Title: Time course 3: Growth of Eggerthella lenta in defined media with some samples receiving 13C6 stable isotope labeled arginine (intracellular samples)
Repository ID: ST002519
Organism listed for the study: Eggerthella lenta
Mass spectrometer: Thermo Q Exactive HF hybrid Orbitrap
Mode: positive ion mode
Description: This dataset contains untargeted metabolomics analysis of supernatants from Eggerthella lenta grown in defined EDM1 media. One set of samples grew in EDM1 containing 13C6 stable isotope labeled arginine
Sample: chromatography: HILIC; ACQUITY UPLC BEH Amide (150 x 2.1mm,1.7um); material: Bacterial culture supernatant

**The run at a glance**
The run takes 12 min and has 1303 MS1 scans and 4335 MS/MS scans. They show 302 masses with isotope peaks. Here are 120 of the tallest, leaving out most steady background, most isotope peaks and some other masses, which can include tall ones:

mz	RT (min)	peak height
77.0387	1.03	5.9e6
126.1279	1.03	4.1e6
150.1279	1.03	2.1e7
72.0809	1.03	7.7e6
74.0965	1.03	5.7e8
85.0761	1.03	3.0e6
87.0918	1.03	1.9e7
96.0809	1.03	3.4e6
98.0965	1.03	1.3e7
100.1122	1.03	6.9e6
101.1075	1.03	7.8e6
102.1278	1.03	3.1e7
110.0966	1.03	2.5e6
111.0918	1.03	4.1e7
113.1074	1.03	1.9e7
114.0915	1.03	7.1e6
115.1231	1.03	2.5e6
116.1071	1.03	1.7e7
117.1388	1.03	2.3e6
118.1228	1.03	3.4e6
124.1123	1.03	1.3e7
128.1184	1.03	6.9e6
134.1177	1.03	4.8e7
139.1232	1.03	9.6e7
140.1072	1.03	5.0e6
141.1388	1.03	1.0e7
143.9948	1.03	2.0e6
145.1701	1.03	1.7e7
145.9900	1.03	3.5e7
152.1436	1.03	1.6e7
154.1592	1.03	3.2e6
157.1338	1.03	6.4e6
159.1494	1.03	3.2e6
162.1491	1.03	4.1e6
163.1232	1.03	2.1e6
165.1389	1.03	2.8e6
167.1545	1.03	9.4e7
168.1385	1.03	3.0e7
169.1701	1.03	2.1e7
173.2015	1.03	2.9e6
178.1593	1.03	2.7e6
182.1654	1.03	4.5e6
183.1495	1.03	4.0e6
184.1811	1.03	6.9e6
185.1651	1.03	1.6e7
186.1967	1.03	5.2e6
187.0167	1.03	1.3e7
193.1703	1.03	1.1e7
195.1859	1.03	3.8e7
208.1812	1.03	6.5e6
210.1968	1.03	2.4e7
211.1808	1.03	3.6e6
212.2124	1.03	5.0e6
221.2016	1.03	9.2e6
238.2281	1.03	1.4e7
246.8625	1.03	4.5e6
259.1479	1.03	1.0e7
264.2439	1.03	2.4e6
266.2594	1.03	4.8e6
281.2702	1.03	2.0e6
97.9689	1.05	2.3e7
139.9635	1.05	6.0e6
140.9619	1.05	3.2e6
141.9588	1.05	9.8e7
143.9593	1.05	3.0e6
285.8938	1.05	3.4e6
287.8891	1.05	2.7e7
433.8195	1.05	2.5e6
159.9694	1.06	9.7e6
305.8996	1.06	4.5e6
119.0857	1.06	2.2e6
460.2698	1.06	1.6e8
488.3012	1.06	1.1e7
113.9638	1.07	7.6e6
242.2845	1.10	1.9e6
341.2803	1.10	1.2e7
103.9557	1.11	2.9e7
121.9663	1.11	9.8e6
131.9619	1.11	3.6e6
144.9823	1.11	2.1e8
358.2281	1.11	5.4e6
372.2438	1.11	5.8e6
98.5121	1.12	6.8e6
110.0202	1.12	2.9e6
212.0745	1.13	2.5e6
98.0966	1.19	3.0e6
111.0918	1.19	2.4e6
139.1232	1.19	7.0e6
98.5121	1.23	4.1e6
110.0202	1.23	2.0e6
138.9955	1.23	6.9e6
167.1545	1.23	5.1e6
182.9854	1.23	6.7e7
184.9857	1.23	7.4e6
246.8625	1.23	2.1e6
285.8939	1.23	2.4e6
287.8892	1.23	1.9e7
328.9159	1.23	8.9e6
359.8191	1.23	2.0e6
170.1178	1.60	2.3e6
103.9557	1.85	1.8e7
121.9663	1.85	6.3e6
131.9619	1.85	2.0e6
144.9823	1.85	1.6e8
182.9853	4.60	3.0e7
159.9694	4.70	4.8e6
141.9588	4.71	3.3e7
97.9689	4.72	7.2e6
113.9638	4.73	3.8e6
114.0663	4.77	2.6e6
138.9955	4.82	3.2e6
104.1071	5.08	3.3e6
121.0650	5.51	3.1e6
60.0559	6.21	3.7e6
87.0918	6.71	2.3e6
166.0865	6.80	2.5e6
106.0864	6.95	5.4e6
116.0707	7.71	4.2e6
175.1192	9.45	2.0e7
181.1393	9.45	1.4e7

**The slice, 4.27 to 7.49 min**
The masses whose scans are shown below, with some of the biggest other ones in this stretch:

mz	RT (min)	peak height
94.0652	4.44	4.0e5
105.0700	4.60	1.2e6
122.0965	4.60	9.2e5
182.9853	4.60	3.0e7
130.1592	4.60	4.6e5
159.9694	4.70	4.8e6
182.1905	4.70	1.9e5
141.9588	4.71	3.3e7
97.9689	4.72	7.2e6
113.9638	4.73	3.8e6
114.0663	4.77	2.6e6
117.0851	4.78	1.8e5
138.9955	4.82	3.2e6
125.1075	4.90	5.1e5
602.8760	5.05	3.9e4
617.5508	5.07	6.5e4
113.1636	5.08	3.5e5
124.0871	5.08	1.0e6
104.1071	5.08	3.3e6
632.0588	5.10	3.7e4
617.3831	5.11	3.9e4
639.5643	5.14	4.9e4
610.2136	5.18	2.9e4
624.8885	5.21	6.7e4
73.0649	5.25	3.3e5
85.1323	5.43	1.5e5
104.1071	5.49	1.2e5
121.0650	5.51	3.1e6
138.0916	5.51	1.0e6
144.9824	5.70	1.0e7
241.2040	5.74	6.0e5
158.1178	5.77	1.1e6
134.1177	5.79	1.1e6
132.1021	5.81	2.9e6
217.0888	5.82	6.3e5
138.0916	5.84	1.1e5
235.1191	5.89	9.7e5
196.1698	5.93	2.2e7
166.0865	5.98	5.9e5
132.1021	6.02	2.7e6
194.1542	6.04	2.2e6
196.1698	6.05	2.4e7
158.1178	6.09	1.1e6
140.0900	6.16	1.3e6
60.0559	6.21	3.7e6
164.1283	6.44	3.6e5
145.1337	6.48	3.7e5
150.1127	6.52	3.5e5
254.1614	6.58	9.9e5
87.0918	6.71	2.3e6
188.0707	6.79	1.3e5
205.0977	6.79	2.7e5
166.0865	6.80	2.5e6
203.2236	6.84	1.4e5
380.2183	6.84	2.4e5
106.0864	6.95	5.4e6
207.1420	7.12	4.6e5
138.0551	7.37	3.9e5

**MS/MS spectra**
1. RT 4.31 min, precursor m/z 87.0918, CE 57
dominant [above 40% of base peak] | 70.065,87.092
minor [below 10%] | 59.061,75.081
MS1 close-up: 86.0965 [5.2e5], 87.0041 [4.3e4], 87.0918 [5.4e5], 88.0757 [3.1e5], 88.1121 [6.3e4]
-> Likely formula C4H10N2 ([M+H]+, ion C4H11N2+). (p = 0.74).
Assigned peaks: 59.061: C2H7N2+; 70.065: C4H8N+; 87.092: C4H11N2+ precursor

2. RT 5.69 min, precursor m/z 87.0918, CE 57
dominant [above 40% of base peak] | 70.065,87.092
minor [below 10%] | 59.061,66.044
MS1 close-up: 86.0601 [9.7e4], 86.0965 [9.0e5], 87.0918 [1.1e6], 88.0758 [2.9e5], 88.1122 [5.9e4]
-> Likely formula C4H10N2 ([M+H]+, ion C4H11N2+). (p = 0.74).
Assigned peaks: 59.061: C2H7N2+; 70.065: C4H8N+; 87.092: C4H11N2+ precursor

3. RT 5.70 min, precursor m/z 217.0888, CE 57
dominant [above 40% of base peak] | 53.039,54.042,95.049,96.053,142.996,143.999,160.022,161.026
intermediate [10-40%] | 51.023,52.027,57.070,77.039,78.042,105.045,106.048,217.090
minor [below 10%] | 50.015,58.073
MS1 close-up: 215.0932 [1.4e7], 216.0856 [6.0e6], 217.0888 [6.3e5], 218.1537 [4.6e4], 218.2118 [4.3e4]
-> Reads as magnesium adduct ion (MgC4H16N3O4Na+). (p = 0.55)

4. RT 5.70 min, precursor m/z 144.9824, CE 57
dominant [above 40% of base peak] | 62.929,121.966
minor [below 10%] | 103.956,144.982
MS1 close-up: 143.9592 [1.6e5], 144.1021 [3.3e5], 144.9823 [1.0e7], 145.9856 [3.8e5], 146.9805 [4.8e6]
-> Reads as inorganic or metal-containing ion. (p = 0.80)

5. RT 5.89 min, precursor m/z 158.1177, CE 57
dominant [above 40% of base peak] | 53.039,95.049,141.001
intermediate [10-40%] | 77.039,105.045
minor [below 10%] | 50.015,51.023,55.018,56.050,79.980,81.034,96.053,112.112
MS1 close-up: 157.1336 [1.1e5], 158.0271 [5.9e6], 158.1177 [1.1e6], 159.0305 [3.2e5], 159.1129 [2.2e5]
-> The ion is C8H16NO2+. (p = 0.98).
Assigned peaks: 51.023: C4H3+; 53.039: C4H5+; 77.039: C6H5+; 81.034: C5H5O+; 95.049: C6H7O+; 112.112: C7H14N+

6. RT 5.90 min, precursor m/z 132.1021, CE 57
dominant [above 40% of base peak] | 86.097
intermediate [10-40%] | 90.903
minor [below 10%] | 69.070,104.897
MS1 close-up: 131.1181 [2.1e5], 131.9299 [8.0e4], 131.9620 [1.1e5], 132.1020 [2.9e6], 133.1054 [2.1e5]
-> Likely formula C6H13NO2 ([M+H]+, ion C6H14NO2+). (p = 0.95). Likely class: Carboxylic acids and derivatives.
Assigned peaks: 86.097: C5H12N+
Chance of each structure for C6H13NO2 [M+H]+: 34% Leucine, CC(C)CC(N)C(=O)O; 13% Norleucine, CCCCC(N)C(=O)O; 4% Isoleucine, CCC(C)C(N)C(=O)O; 49% something else

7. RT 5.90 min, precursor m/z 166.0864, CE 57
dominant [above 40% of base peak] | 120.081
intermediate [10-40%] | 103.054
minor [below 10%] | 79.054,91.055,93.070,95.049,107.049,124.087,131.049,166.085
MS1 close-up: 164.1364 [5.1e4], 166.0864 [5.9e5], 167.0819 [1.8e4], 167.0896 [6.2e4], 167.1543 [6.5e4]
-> C9H11NO2, seen as [M+H]+. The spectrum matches Phenylalanine, NC(Cc1ccccc1)C(=O)O (MSI level 2). Belongs to Organic acids and derivatives / Carboxylic acids and derivatives.
Assigned peaks: 79.054: C6H7+; 91.055: C7H7+; 93.070: C7H9+; 103.054: C8H7+; 107.049: C7H7O+; 120.081: C8H10N+; 131.049: C9H7O+; 166.085: C9H12NO2+ precursor

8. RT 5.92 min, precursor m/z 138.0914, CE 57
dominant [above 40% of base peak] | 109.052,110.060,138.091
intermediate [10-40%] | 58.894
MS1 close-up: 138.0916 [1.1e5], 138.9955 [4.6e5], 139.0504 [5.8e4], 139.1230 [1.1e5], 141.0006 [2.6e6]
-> Likely formula C8H11NO ([M+H]+, ion C8H12NO+). (p = 0.97).
Assigned peaks: 109.052: C6H7NO+•; 110.060: C6H8NO+; 138.091: C8H12NO+ precursor

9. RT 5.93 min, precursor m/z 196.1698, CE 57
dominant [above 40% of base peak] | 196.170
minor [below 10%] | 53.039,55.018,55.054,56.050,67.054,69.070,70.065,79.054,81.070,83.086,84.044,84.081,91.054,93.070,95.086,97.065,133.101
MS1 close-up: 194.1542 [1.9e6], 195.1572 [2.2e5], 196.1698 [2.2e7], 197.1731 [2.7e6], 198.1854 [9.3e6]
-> Likely formula C12H21NO ([M+H]+, ion C12H22NO+). (p = 0.74).
Assigned peaks: 53.039: C4H5+; 55.018: C3H3O+; 55.054: C4H7+; 56.050: C3H6N+; 67.054: C5H7+; 69.070: C5H9+; 70.065: C4H8N+; 79.054: C6H7+; 81.070: C6H9+; 83.086: C6H11+; 84.044: C4H6NO+; 84.081: C5H10N+; 91.054: C7H7+; 93.070: C7H9+; 95.086: C7H11+; 97.065: C6H9O+; 133.101: C10H13+; 196.170: C12H22NO+ precursor
Chance of each structure for C12H21NO [M+H]+: 16% 5-[(E)-oct-1-enyl]pyrrolidin-2-one, CCCCCCC=CC1CCC(=O)N1; 84% something else

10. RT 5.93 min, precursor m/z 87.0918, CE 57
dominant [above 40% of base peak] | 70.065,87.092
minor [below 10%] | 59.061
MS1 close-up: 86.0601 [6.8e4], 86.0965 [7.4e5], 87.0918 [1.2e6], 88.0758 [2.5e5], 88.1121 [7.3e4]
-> The ion is C4H11N2+. (p = 0.99).
Assigned peaks: 59.061: C2H7N2+; 70.065: C4H8N+; 87.092: C4H11N2+ precursor

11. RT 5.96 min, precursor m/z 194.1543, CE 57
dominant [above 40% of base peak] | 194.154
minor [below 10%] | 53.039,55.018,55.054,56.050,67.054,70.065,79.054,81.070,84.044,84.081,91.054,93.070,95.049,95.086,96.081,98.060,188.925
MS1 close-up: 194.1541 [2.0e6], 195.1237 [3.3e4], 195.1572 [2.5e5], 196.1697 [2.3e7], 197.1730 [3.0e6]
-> Likely formula C12H19NO ([M+H]+, ion C12H20NO+). (p = 0.86).
Assigned peaks: 53.039: C4H5+; 55.018: C3H3O+; 55.054: C4H7+; 56.050: C3H6N+; 67.054: C5H7+; 70.065: C4H8N+; 79.054: C6H7+; 81.070: C6H9+; 84.044: C4H6NO+; 84.081: C5H10N+; 91.054: C7H7+; 93.070: C7H9+; 95.049: C6H7O+; 95.086: C7H11+; 96.081: C6H10N+; 98.060: C5H8NO+; 194.154: C12H20NO+ precursor
Chance of each structure for C12H19NO [M+H]+: 15% 1-azatricyclo[7.3.1.05,13]tridecan-2-one, O=C1CCC2CCCC3CCCN1C32; 6% 4-methyl-9-azatricyclo[7.3.0.03,5]dodecan-8-one, CC1C2CCC(=O)N3CCCC3CC12; 5% C=CCC1CCCC(=O)N2CCCC12; 74% something else

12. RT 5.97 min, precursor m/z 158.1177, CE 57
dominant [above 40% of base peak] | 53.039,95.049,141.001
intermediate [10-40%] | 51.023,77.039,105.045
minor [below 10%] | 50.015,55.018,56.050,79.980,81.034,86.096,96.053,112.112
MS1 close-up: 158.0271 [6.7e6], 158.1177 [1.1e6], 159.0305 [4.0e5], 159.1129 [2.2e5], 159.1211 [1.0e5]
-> The ion is C8H16NO2+. (p = 0.98).
Assigned peaks: 51.023: C4H3+; 53.039: C4H5+; 77.039: C6H5+; 81.034: C5H5O+; 95.049: C6H7O+; 112.112: C7H14N+

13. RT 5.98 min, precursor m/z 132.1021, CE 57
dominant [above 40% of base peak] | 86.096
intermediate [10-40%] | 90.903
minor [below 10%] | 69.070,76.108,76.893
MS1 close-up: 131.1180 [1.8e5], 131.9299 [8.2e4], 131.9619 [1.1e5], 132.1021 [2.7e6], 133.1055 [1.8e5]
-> Likely formula C6H13NO2 ([M+H]+, ion C6H14NO2+). (p = 0.95). Likely class: Carboxylic acids and derivatives.
Assigned peaks: 69.070: C5H9+; 86.096: C5H12N+
Chance of each structure for C6H13NO2 [M+H]+: 34% Leucine, CC(C)CC(N)C(=O)O; 14% Norleucine, CCCCC(N)C(=O)O; 3% Isoleucine, CCC(C)C(N)C(=O)O; 49% something else

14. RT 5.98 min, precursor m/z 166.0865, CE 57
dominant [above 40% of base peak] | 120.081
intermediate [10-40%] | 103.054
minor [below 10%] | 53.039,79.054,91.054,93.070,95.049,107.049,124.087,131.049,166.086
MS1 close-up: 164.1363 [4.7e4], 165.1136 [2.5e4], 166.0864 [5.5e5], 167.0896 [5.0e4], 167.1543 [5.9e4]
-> Phenylalanine, C9H11NO2, [M+H]+, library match (level 2). SMILES C(c1ccccc1)C(N)C(=O)O. Compound class: Organic acids and derivatives > Carboxylic acids and derivatives.
Assigned peaks: 79.054: C6H7+; 91.054: C7H7+; 93.070: C7H9+; 103.054: C8H7+; 107.049: C7H7O+; 120.081: C8H10N+; 131.049: C9H7O+; 166.086: C9H12NO2+ precursor

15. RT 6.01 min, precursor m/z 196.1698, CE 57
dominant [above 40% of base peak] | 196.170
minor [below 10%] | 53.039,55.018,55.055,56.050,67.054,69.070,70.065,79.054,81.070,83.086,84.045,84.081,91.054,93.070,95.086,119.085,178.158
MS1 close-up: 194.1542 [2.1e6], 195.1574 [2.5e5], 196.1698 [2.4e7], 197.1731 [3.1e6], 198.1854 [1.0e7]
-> Likely formula C12H21NO ([M+H]+, ion C12H22NO+). (p = 0.74).
Assigned peaks: 53.039: C4H5+; 55.018: C3H3O+; 55.055: C4H7+; 56.050: C3H6N+; 67.054: C5H7+; 69.070: C5H9+; 70.065: C4H8N+; 79.054: C6H7+; 81.070: C6H9+; 83.086: C6H11+; 84.045: C4H6NO+; 84.081: C5H10N+; 91.054: C7H7+; 93.070: C7H9+; 95.086: C7H11+; 119.085: C9H11+; 178.158: C12H20N+; 196.170: C12H22NO+ precursor
Chance of each structure for C12H21NO [M+H]+: 16% 5-[(E)-oct-1-enyl]pyrrolidin-2-one, CCCCCCC=CC1CCC(=O)N1; 84% something else

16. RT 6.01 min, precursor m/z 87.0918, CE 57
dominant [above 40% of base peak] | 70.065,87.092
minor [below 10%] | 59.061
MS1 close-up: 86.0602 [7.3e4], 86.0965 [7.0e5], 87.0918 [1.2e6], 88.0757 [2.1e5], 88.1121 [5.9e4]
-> The ion is C4H11N2+. (p = 0.99).
Assigned peaks: 59.061: C2H7N2+; 70.065: C4H8N+; 87.092: C4H11N2+ precursor

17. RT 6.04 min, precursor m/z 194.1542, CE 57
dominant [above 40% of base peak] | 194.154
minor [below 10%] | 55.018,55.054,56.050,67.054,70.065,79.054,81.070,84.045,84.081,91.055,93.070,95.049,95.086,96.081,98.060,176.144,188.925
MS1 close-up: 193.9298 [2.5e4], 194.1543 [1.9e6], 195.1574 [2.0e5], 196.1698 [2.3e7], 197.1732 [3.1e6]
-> Likely formula C12H19NO ([M+H]+, ion C12H20NO+). (p = 0.86).
Assigned peaks: 55.018: C3H3O+; 55.054: C4H7+; 56.050: C3H6N+; 67.054: C5H7+; 70.065: C4H8N+; 79.054: C6H7+; 81.070: C6H9+; 84.045: C4H6NO+; 84.081: C5H10N+; 91.055: C7H7+; 93.070: C7H9+; 95.049: C6H7O+; 95.086: C7H11+; 96.081: C6H10N+; 98.060: C5H8NO+; 176.144: C12H18N+; 194.154: C12H20NO+ precursor
Chance of each structure for C12H19NO [M+H]+: 15% 1-azatricyclo[7.3.1.05,13]tridecan-2-one, O=C1CCC2CCCC3CCCN1C32; 6% 4-methyl-9-azatricyclo[7.3.0.03,5]dodecan-8-one, CC1C2CCC(=O)N3CCCC3CC12; 5% C=CCC1CCCC(=O)N2CCCC12; 74% something else

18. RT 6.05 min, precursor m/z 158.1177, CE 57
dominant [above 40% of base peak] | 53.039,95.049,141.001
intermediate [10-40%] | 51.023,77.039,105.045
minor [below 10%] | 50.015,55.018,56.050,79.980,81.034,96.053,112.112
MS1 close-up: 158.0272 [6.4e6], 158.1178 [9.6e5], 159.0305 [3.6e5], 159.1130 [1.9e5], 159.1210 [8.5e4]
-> The ion is C8H16NO2+. (p = 0.98).
Assigned peaks: 51.023: C4H3+; 53.039: C4H5+; 77.039: C6H5+; 81.034: C5H5O+; 95.049: C6H7O+

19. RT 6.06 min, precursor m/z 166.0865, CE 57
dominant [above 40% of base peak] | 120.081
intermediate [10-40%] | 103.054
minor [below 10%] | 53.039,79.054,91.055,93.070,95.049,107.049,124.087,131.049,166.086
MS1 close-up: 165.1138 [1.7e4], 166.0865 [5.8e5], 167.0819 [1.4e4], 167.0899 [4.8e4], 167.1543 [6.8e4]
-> C9H11NO2, seen as [M+H]+. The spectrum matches Phenylalanine, NC(Cc1ccccc1)C(=O)O (MSI level 2). Compound class: Organic acids and derivatives / Carboxylic acids and derivatives.
Assigned peaks: 79.054: C6H7+; 91.055: C7H7+; 93.070: C7H9+; 103.054: C8H7+; 107.049: C7H7O+; 120.081: C8H10N+; 131.049: C9H7O+; 166.086: C9H12NO2+ precursor

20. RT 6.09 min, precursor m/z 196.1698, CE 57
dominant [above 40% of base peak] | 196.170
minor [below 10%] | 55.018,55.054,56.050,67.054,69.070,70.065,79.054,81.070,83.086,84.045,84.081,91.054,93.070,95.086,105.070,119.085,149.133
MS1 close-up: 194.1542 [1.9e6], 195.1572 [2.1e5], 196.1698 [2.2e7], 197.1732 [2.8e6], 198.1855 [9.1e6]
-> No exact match. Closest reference: Azacyclotridecan-2-one, O=C1CCCCCCCCCCCN1 ([M+H]+ 198.1852), shifted by -2.0157 (-H2). (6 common, 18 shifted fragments) That gives C12H21NO ([M+H]+). Suggests two fewer hydrogens (one more ring or double bond). The link is tentative.
Assigned peaks: 55.018: C3H3O+; 55.054: C4H7+; 56.050: C3H6N+; 67.054: C5H7+; 69.070: C5H9+; 70.065: C4H8N+; 79.054: C6H7+; 81.070: C6H9+; 83.086: C6H11+; 84.045: C4H6NO+; 84.081: C5H10N+; 91.054: C7H7+; 93.070: C7H9+; 95.086: C7H11+; 105.070: C8H9+; 119.085: C9H11+; 196.170: C12H22NO+ precursor

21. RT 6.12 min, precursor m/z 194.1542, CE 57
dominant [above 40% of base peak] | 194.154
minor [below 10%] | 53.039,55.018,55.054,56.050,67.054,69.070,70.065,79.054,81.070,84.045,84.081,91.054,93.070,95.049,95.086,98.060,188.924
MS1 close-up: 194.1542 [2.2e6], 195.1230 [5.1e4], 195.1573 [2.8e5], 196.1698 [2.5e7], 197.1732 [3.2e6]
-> Likely formula C12H19NO ([M+H]+, ion C12H20NO+). (p = 0.86).
Assigned peaks: 53.039: C4H5+; 55.018: C3H3O+; 55.054: C4H7+; 56.050: C3H6N+; 67.054: C5H7+; 69.070: C5H9+; 70.065: C4H8N+; 79.054: C6H7+; 81.070: C6H9+; 84.045: C4H6NO+; 84.081: C5H10N+; 91.054: C7H7+; 93.070: C7H9+; 95.049: C6H7O+; 95.086: C7H11+; 98.060: C5H8NO+; 194.154: C12H20NO+ precursor
Chance of each structure for C12H19NO [M+H]+: 15% 1-azatricyclo[7.3.1.05,13]tridecan-2-one, O=C1CCC2CCCC3CCCN1C32; 6% 4-methyl-9-azatricyclo[7.3.0.03,5]dodecan-8-one, CC1C2CCC(=O)N3CCCC3CC12; 5% C=CCC1CCCC(=O)N2CCCC12; 74% something else

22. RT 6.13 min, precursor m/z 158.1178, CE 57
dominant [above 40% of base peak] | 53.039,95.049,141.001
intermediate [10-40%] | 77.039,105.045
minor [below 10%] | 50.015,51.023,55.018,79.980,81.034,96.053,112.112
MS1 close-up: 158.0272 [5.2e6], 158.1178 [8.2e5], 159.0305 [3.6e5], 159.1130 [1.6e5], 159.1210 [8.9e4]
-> The ion is C8H16NO2+. (p = 0.98).
Assigned peaks: 51.023: C4H3+; 53.039: C4H5+; 77.039: C6H5+; 81.034: C5H5O+; 95.049: C6H7O+; 112.112: C7H14N+

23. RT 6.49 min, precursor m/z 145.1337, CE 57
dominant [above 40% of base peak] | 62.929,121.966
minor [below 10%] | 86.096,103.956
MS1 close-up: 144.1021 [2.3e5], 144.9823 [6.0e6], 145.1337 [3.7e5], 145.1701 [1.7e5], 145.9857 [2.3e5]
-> Best ion formula, uncertain: C7H17N2O+. This spectrum alone may not be enough to confirm it. Some main peaks are unassigned, so the spectrum may be mixed. The spectrum may be mixed.

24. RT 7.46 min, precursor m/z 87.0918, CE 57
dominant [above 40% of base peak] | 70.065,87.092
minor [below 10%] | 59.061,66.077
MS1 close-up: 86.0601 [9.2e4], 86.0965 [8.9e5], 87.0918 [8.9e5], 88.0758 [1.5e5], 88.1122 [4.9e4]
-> Likely formula C4H10N2 ([M+H]+, ion C4H11N2+). (p = 0.74).
Assigned peaks: 59.061: C2H7N2+; 70.065: C4H8N+; 87.092: C4H11N2+ precursor

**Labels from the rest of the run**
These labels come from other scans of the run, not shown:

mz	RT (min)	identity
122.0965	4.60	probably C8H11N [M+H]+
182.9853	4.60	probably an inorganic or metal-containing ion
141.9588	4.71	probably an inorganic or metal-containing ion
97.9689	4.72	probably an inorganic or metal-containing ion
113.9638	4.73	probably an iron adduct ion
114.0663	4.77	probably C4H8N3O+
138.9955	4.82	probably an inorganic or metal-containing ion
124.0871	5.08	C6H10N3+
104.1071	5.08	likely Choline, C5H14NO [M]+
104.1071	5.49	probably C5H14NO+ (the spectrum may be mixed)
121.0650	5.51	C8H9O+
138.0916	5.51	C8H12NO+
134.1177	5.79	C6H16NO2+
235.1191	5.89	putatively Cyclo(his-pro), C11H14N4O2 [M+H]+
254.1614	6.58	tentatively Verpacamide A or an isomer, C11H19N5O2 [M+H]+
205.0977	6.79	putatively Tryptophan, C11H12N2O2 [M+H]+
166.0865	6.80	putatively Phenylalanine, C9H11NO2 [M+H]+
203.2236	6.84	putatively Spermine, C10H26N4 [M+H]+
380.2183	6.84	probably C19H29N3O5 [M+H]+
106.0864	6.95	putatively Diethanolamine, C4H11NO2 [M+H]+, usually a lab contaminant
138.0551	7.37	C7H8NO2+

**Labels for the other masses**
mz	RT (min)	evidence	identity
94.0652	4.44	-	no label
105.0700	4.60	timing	probably [M+H-NH3]+ of the molecule that gives 122.0965 (C8H11N)
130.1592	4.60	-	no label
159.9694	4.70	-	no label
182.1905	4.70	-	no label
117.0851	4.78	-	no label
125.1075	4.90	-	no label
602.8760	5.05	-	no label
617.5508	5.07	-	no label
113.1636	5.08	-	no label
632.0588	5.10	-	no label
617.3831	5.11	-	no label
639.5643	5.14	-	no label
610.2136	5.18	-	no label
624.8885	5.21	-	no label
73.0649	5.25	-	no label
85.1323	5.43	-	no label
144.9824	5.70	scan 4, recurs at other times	probably an inorganic or metal-containing ion (perhaps background, or a peak's tail)
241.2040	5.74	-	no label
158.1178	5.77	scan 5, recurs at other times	C8H16NO2+ (perhaps background, or a peak's tail)
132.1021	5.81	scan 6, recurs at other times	probably C6H13NO2 [M+H]+ (perhaps background, or a peak's tail)
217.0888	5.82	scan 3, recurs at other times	probably a magnesium adduct ion (perhaps background, or a peak's tail)
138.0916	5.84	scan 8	probably C8H11NO [M+H]+
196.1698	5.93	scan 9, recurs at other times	probably C12H21NO [M+H]+ (perhaps background, or a peak's tail)
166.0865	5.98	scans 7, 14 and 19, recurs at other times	putatively Phenylalanine, C9H11NO2 [M+H]+ (perhaps background, or a peak's tail)
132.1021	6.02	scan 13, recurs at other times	probably C6H13NO2 [M+H]+ (perhaps background, or a peak's tail)
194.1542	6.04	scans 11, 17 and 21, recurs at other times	probably C12H19NO [M+H]+ (perhaps background, or a peak's tail)
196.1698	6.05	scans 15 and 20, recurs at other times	probably C12H21NO [M+H]+ (perhaps background, or a peak's tail)
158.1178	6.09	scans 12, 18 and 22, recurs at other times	C8H16NO2+ (perhaps background, or a peak's tail)
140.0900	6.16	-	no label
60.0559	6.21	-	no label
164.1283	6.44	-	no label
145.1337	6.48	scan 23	tentatively C7H17N2O+ (the spectrum may be mixed)
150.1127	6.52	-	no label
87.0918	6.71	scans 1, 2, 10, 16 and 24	probably C4H10N2 [M+H]+
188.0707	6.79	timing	probably [M+H-NH3]+ of the molecule that gives 205.0977 (putatively Tryptophan)
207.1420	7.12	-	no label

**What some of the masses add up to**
- At 4.60 min, 2 masses probably come from one molecule, C8H11N: 122.0965 [M+H]+ and 105.0700 [M+H-NH3]+.
- At 6.79 min, 2 masses probably come from one molecule, putatively Tryptophan (C11H12N2O2): 205.0977 [M+H]+ and 188.0707 [M+H-NH3]+.